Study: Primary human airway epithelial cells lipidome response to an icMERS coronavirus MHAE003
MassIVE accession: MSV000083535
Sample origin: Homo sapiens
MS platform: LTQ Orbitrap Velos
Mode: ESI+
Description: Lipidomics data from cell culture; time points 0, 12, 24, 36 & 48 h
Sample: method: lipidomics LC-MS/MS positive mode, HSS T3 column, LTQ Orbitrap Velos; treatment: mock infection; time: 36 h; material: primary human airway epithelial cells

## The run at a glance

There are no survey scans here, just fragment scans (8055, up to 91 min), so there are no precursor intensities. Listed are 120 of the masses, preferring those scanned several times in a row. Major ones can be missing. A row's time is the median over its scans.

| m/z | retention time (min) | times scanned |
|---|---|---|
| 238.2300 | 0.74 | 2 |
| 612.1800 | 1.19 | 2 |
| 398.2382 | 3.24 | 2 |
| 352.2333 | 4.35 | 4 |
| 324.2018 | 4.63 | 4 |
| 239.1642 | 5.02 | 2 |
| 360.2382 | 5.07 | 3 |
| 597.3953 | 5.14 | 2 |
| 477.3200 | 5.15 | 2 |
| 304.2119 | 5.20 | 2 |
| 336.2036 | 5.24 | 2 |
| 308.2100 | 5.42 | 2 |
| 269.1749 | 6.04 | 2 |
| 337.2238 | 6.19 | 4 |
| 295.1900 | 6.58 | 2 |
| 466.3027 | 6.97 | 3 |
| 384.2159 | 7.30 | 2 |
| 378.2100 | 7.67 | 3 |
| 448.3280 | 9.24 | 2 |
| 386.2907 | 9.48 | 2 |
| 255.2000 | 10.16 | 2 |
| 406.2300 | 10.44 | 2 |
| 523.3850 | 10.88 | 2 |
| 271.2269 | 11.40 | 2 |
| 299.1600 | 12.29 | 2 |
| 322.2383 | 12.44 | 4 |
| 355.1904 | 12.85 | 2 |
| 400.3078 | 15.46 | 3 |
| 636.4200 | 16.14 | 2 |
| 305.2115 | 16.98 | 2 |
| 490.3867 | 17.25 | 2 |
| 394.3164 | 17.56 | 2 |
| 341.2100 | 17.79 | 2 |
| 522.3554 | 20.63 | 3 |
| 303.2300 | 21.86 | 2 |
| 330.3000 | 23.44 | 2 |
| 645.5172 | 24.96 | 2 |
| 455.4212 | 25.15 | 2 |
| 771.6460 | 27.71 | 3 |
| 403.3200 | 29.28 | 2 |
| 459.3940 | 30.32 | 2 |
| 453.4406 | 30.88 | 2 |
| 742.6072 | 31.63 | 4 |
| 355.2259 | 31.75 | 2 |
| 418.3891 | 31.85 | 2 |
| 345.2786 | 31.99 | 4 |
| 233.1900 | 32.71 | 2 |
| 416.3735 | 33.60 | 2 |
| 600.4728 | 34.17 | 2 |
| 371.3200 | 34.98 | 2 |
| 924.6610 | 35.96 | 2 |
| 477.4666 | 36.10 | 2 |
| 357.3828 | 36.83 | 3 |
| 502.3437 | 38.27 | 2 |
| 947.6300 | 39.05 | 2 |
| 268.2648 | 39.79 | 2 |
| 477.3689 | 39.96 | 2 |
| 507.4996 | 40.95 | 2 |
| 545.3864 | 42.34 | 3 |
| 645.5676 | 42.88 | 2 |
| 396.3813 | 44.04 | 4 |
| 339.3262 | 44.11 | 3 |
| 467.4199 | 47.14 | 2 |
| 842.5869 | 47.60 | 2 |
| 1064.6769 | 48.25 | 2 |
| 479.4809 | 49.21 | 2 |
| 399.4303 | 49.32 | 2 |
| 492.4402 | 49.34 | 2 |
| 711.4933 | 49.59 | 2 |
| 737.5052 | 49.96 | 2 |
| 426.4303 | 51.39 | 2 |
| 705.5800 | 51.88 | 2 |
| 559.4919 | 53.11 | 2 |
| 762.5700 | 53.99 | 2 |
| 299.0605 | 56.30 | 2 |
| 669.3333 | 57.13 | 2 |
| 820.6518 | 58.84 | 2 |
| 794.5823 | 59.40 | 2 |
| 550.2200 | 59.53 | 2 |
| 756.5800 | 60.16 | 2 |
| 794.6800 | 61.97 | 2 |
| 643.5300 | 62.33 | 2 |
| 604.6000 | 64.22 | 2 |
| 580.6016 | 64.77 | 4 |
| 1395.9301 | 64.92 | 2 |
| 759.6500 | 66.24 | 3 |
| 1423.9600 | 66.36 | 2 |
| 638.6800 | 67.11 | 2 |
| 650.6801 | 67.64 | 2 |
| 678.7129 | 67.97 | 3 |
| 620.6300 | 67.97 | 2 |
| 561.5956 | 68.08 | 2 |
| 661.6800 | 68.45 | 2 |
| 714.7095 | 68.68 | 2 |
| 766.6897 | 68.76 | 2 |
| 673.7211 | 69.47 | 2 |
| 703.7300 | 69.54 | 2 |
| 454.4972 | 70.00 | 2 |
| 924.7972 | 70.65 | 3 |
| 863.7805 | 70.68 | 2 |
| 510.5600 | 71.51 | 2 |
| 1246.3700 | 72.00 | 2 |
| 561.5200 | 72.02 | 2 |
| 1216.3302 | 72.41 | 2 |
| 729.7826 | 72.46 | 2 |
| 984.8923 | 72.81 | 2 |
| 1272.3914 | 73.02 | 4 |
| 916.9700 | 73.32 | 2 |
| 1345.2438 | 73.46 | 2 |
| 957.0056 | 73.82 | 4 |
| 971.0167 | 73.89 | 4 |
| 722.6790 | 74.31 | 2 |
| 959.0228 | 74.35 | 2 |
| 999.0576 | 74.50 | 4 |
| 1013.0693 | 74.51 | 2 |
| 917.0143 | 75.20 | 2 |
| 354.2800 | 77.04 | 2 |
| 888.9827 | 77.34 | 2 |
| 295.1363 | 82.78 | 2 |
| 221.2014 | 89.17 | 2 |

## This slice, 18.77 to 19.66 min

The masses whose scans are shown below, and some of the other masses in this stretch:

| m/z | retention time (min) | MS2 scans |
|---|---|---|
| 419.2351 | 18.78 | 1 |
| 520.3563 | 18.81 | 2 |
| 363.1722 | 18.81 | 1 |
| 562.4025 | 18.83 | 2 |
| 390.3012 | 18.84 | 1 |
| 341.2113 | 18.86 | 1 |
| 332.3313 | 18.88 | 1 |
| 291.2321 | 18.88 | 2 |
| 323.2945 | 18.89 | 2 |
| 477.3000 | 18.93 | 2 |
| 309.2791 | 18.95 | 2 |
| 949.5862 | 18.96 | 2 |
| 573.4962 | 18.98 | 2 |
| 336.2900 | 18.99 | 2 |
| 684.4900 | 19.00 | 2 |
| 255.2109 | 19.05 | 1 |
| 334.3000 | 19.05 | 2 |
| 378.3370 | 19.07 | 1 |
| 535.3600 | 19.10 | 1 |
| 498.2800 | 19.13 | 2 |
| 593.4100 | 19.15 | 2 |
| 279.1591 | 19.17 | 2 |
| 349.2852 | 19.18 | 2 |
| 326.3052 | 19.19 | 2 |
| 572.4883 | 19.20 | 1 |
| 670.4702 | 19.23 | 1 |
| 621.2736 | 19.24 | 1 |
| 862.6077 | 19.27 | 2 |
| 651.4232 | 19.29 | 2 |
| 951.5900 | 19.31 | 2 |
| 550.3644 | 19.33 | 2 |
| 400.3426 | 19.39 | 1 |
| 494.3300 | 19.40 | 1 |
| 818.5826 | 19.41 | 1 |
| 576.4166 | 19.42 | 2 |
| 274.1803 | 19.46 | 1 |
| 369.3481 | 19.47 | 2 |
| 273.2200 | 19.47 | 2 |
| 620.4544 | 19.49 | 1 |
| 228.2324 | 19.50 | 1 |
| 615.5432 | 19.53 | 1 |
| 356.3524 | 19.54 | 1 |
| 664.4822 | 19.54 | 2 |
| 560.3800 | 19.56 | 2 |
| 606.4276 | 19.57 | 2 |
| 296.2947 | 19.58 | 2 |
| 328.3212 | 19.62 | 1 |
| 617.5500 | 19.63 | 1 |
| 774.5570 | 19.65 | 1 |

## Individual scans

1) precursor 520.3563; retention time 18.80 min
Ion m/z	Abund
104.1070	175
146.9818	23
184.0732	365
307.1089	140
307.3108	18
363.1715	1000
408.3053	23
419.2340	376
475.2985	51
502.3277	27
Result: Fragments: 419.2340 C24H36O4P+, 363.1715 C20H28O4P+, 307.1089 C16H20O4P+, 184.0732 C5H15NO4P+. Ion formula probably C30H51NO4P+. (p = 0.75)

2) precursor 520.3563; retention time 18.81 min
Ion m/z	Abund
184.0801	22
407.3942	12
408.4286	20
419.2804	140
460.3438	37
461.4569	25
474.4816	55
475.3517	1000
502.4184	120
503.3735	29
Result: Ion formula probably C30H51NO4P+. A better scan would help confirm this. Much of the strong signal is not assigned to this ion.

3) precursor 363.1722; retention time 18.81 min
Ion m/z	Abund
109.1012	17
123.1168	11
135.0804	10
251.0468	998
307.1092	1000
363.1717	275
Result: C20H28O4P+; most likely C20H27O4P as [M+H]+. No structure assigned. (p = 0.72). Class: Organic phosphoric acids and derivatives.
Structure candidates for C20H27O4P [M+H]+, most likely first: 0.28 bis(4-tert-butylphenyl) hydrogen phosphate, CC(C)(C)c1ccc(OP(=O)(O)Oc2ccc(C(C)(C)C)cc2)cc1; 0.08 bis(2-tert-butylphenyl) hydrogen phosphate, CC(C)(C)c1ccccc1OP(=O)(O)Oc1ccccc1C(C)(C)C; 0.64 none of these

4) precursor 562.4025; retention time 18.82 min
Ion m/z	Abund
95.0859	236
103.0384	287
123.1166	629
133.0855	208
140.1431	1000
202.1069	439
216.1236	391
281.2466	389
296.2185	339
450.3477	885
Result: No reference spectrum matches. Formula: undetermined. Small ions: 140.1431 C9H18N+, 123.1166 C9H15+, 103.0384 C4H7O3+, 95.0859 C7H11+.

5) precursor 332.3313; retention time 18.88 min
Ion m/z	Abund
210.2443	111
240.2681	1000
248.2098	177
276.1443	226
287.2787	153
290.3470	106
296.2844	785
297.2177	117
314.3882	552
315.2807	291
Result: Tentatively Benzyl-dimethyl-tetradecylammonium, CCCCCCCCCCCCCC[N+](C)(C)Cc1ccccc1 or a related isomer (C23H42N, [M]+).

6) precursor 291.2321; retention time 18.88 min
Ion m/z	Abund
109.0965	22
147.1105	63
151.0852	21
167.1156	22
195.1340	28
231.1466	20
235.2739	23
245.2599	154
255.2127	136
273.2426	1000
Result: Ion formula C19H31O2+; adduct and structure open. A better scan would help confirm this. Much of the strong signal is not assigned to this ion.

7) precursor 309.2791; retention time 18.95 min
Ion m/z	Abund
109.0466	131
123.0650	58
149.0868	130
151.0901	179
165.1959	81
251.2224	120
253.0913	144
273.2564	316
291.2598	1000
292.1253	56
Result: Ion formula probably C20H37O2+. A better scan would help confirm this. Much of the strong signal is not assigned to this ion.

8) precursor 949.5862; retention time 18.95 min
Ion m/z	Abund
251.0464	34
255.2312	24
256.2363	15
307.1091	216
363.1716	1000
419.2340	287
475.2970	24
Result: Ion formula probably C56H87O8P2+. (p = 0.68)

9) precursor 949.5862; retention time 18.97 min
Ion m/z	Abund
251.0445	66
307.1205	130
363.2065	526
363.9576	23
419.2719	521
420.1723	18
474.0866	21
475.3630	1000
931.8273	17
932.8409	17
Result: Ion formula probably C56H87O8P2+. A better scan would help confirm this. (p = 0.74).
Structure candidates for C28H43O4P [2M+H]+, most likely first: 0.29 bis(2,4-ditert-butylphenyl) hydrogen phosphate, CC(C)(C)c1ccc(OP(=O)(O)Oc2ccc(C(C)(C)C)cc2C(C)(C)C)c(C(C)(C)C)c1; 0.03 bis(2,6-ditert-butylphenyl) hydrogen phosphate, CC(C)(C)c1cccc(C(C)(C)C)c1OP(=O)(O)Oc1c(C(C)(C)C)cccc1C(C)(C)C; 0.68 none of these

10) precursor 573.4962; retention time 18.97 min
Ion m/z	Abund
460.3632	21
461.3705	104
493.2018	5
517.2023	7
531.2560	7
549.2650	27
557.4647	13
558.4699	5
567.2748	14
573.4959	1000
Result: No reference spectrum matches. Formula candidates: C36H65N2O3+, score 0.08.

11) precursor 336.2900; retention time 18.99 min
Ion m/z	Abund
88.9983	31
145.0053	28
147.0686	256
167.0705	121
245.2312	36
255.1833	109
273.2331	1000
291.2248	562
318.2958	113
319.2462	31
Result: Ion formula probably C21H38NO2+. A better scan would help confirm this. Much of the strong signal is not assigned to this ion.

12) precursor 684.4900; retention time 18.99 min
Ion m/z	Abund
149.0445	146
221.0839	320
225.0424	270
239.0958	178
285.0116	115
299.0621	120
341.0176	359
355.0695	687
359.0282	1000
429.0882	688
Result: Likely siloxane background ion. (p = 0.95)

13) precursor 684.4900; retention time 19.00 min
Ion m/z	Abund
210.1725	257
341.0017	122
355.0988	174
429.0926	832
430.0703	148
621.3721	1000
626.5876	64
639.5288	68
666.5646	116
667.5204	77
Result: Likely siloxane background ion. A better scan would help confirm this. (p = 0.93)

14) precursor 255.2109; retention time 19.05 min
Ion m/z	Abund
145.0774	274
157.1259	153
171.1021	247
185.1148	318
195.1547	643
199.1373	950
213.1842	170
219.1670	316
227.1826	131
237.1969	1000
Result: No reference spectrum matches. Formula: undetermined.

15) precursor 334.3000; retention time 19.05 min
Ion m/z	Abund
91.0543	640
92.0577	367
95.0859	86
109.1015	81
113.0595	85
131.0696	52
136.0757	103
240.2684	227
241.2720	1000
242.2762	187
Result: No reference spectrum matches. Formula: undetermined. Small ions: 109.1015 C8H13+, 95.0859 C7H11+, 91.0543 C7H7+. Possible markers: 91.0543 (benzyl or tropylium).

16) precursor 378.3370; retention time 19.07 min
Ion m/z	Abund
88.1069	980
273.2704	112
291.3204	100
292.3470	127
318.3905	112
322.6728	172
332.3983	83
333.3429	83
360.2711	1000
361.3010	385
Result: Ion formula probably C24H44NO2+. A better scan would help confirm this. Much of the strong signal is not assigned to this ion.

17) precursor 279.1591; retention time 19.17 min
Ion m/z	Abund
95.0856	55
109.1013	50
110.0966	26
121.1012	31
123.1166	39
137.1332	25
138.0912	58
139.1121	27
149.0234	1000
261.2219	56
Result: Assigned ions: 149.0234 C8H5O3+, 109.1013 C8H13+, 95.0856 C7H11+. C16H23O4+; most likely C16H22O4 as [M+H]+. No structure assigned. (p = 0.95) Class: Benzene and substituted derivatives.

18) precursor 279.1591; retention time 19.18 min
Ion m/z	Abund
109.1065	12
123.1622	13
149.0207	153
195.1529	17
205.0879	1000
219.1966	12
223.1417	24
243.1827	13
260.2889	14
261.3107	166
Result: Ion formula C16H23O4+; adduct and structure open. A better scan would help confirm this.

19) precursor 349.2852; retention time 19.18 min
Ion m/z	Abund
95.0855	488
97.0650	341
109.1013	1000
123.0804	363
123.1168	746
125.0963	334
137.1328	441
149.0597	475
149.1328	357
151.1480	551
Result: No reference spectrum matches. Formula candidates: C21H37N2O2+, score 0.32. Small ions: 151.1480 C11H19+, 137.1328 C10H17+, 123.1168 C9H15+, 109.1013 C8H13+, 95.0855 C7H11+.

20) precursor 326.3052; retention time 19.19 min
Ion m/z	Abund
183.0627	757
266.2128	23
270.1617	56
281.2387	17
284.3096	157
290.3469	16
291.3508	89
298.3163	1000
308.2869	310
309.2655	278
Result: Ion formula probably C20H40NO2+. Much of the strong signal is not assigned to this ion.

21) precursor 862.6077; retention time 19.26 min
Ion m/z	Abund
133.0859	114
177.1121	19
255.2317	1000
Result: [M+NH4]+ of C42H84O16; probably CCCCCCCCCCCCCC(=O)OCCOCCOCCOCCOCCOCCOCCOCCOCCOCCOCCOCCOCCOCCO or a near isomer. (p = 0.76) Class: Fatty Acyls.

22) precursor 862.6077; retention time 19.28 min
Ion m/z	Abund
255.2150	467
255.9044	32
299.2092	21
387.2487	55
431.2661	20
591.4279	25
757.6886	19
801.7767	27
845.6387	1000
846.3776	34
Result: Ion formula probably C42H88NO16+. A better scan would help confirm this. Much of the strong signal is not assigned to this ion.

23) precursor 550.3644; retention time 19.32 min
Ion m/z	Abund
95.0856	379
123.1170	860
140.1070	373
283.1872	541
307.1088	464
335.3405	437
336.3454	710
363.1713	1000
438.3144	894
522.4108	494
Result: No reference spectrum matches. Formula: undetermined. Small ions: 123.1170 C9H15+, 95.0856 C7H11+.

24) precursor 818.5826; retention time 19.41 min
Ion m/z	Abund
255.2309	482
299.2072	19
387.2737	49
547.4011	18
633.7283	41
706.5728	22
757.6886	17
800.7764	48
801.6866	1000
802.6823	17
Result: Ion formula C40H84NO15+; adduct and structure open. A better scan would help confirm this. Much of the strong signal is not assigned to this ion.

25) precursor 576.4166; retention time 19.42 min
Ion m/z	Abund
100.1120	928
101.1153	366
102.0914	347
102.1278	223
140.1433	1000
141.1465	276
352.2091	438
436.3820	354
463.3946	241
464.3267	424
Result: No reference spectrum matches. Formula: undetermined. Small ions: 140.1433 C9H18N+, 102.1278 C6H16N+, 100.1120 C6H14N+.

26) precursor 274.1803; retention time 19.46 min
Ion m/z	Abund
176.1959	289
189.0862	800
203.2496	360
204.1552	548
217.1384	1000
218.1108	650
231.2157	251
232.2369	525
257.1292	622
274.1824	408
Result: Ion formula probably C17H24NO2+. A better scan would help confirm this. Much of the strong signal is not assigned to this ion.

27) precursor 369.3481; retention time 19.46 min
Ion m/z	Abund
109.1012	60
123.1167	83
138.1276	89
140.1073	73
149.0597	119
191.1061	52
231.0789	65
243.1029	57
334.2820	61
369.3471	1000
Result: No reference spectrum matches. Formula candidates: C22H45N2O2+, score 0.09. Small ions: 138.1276 C9H16N+, 123.1167 C9H15+, 109.1012 C8H13+.

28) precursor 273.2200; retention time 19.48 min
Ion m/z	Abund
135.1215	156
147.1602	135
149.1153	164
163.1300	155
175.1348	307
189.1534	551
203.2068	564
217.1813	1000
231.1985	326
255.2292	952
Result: Ion formula C19H29O+; adduct and structure open. A better scan would help confirm this. Much of the strong signal is not assigned to this ion.

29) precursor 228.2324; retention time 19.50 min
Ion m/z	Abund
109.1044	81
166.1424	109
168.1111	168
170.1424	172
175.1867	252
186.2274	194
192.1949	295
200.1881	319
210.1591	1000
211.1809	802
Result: Ion formula probably C14H30NO+. A better scan would help confirm this. Much of the strong signal is not assigned to this ion.

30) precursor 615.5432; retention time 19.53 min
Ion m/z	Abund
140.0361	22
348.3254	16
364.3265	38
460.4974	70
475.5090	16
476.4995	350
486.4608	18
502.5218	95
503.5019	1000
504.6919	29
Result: Likely inorganic or metal-containing ion. A better scan would help confirm this. (p = 0.75)

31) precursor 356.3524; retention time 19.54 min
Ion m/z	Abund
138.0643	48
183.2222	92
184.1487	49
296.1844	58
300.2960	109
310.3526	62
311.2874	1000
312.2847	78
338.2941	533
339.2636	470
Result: Ion formula probably C22H46NO2+. Much of the strong signal is not assigned to this ion.

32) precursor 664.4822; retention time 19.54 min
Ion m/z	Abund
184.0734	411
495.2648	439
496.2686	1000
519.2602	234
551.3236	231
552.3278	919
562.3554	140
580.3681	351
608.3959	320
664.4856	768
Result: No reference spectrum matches. Formula: undetermined.

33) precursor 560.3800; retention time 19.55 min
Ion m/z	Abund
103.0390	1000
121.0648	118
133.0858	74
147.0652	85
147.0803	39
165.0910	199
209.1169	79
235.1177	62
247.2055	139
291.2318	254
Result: Peaks explained: 291.2318 C19H31O2+, 247.2055 C17H27O+, 165.0910 C10H13O2+, 103.0390 C4H7O3+. Tentatively CCCCCCCCCc1ccc(OCCOCCOCCOCCOCCOCCOCC(=O)O)cc1 or a related isomer (C29H50O9, [M+NH4]+). (p = 0.50).
Structure candidates for C29H50O9 [M+NH4]+, most likely first: 0.20 CCCCCCCCCc1ccc(OCCOCCOCCOCCOCCOCCOCC(=O)O)cc1; 0.06 CCC(C)CCC(CC)c1ccc(OCCOCCOCCOCCOCCOCCOCC(=O)O)cc1; 0.74 none of these

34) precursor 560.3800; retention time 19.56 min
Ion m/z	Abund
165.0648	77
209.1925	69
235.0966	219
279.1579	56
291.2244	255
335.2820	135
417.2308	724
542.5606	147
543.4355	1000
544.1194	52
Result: Ion formula probably C29H54NO9+. A better scan would help confirm this. Much of the strong signal is not assigned to this ion.

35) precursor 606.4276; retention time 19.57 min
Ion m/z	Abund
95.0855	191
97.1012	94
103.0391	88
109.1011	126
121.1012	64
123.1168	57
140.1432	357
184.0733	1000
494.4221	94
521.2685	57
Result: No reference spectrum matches. Formula candidates: C35H61NO5P+, score 0.13. Small ions: 140.1432 C9H18N+, 109.1011 C8H13+, 103.0391 C4H7O3+, 97.1012 C7H13+, 95.0855 C7H11+.

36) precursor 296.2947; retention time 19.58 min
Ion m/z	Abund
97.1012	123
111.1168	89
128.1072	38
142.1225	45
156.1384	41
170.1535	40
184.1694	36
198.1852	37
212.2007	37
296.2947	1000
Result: Assigned ions: 111.1168 C8H15+, 97.1012 C7H13+. C19H38NO+; most likely C19H37NO as [M+H]+. No structure assigned. (p = 0.96)

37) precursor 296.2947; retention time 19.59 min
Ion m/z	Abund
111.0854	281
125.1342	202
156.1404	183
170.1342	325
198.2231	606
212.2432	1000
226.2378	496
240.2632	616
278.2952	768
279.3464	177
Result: Ion formula C19H38NO+; adduct and structure open. A better scan would help confirm this. Much of the strong signal is not assigned to this ion.

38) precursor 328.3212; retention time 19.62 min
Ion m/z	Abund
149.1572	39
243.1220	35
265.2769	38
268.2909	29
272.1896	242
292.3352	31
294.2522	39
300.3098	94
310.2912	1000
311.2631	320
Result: Ion formula probably C20H42NO2+. Much of the strong signal is not assigned to this ion.

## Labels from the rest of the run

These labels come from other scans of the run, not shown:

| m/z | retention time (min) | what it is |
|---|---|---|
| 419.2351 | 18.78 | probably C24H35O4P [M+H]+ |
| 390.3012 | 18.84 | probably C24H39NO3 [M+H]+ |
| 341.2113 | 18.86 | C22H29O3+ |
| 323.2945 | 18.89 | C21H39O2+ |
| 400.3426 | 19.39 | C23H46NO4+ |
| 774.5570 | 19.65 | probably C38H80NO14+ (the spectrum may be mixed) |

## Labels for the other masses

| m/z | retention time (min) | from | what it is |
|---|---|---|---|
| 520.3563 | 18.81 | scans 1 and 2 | tentatively C30H51NO4P+ |
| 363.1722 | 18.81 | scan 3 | probably C20H27O4P [M+H]+ |
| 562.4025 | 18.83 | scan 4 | unknown |
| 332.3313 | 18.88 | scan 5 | tentatively Benzyl-dimethyl-tetradecylammonium or an isomer, C23H42N [M]+, usually a lab contaminant |
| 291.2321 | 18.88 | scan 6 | probably C19H31O2+ (the spectrum may be mixed) |
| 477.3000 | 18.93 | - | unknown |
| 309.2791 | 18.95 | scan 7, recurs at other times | tentatively C20H37O2+ (the spectrum may be mixed) (perhaps background, or a peak's tail) |
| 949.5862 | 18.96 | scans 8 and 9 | tentatively C56H87O8P2+ |
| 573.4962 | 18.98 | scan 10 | unknown |
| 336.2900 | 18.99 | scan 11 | tentatively C21H38NO2+ (the spectrum may be mixed) |
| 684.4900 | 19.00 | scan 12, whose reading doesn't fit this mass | unknown |
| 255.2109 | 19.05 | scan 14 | unknown |
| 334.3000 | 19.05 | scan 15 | unknown |
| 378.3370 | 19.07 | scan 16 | tentatively C24H44NO2+ (the spectrum may be mixed) |
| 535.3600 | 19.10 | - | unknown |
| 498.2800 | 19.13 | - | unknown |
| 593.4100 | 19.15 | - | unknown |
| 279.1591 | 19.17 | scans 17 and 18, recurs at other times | probably C16H22O4 [M+H]+ (perhaps background, or a peak's tail) |
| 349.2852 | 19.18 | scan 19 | unknown |
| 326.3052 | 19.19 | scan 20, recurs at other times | tentatively C20H40NO2+ (the spectrum may be mixed) (perhaps background, or a peak's tail) |
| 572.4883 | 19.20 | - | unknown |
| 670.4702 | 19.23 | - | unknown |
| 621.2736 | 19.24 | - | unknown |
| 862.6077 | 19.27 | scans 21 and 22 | likely CCCCCCCCCCCCCC(=O)OCCOCCOCCOCCOCCOCCOCCOCCOCCOCCOCCOCCOCCOCCO or an isomer, C42H84O16 [M+NH4]+, usually a lab contaminant |
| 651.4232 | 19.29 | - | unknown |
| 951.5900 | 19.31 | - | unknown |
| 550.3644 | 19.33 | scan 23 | unknown |
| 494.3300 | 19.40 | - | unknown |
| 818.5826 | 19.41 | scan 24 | probably C40H84NO15+ (the spectrum may be mixed) |
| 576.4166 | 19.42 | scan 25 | unknown |
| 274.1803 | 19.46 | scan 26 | tentatively C17H24NO2+ (the spectrum may be mixed) |
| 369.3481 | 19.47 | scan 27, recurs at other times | unknown (perhaps background, or a peak's tail) |
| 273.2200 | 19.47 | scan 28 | probably C19H29O+ (the spectrum may be mixed) |
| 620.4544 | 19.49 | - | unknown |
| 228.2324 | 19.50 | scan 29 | tentatively C14H30NO+ (the spectrum may be mixed) |
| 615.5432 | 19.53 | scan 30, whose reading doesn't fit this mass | unknown |
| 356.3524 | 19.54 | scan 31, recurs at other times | tentatively C22H46NO2+ (the spectrum may be mixed) (perhaps background, or a peak's tail) |
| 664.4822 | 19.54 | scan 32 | unknown |
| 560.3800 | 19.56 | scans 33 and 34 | tentatively CCCCCCCCCc1ccc(OCCOCCOCCOCCOCCOCCOCC(=O)O)cc1 or an isomer, C29H50O9 [M+NH4]+, usually a lab contaminant |
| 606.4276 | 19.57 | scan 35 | unknown |
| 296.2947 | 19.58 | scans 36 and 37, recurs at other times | probably C19H37NO [M+H]+ (perhaps background, or a peak's tail) |
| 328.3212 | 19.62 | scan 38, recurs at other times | tentatively C20H42NO2+ (the spectrum may be mixed) (perhaps background, or a peak's tail) |
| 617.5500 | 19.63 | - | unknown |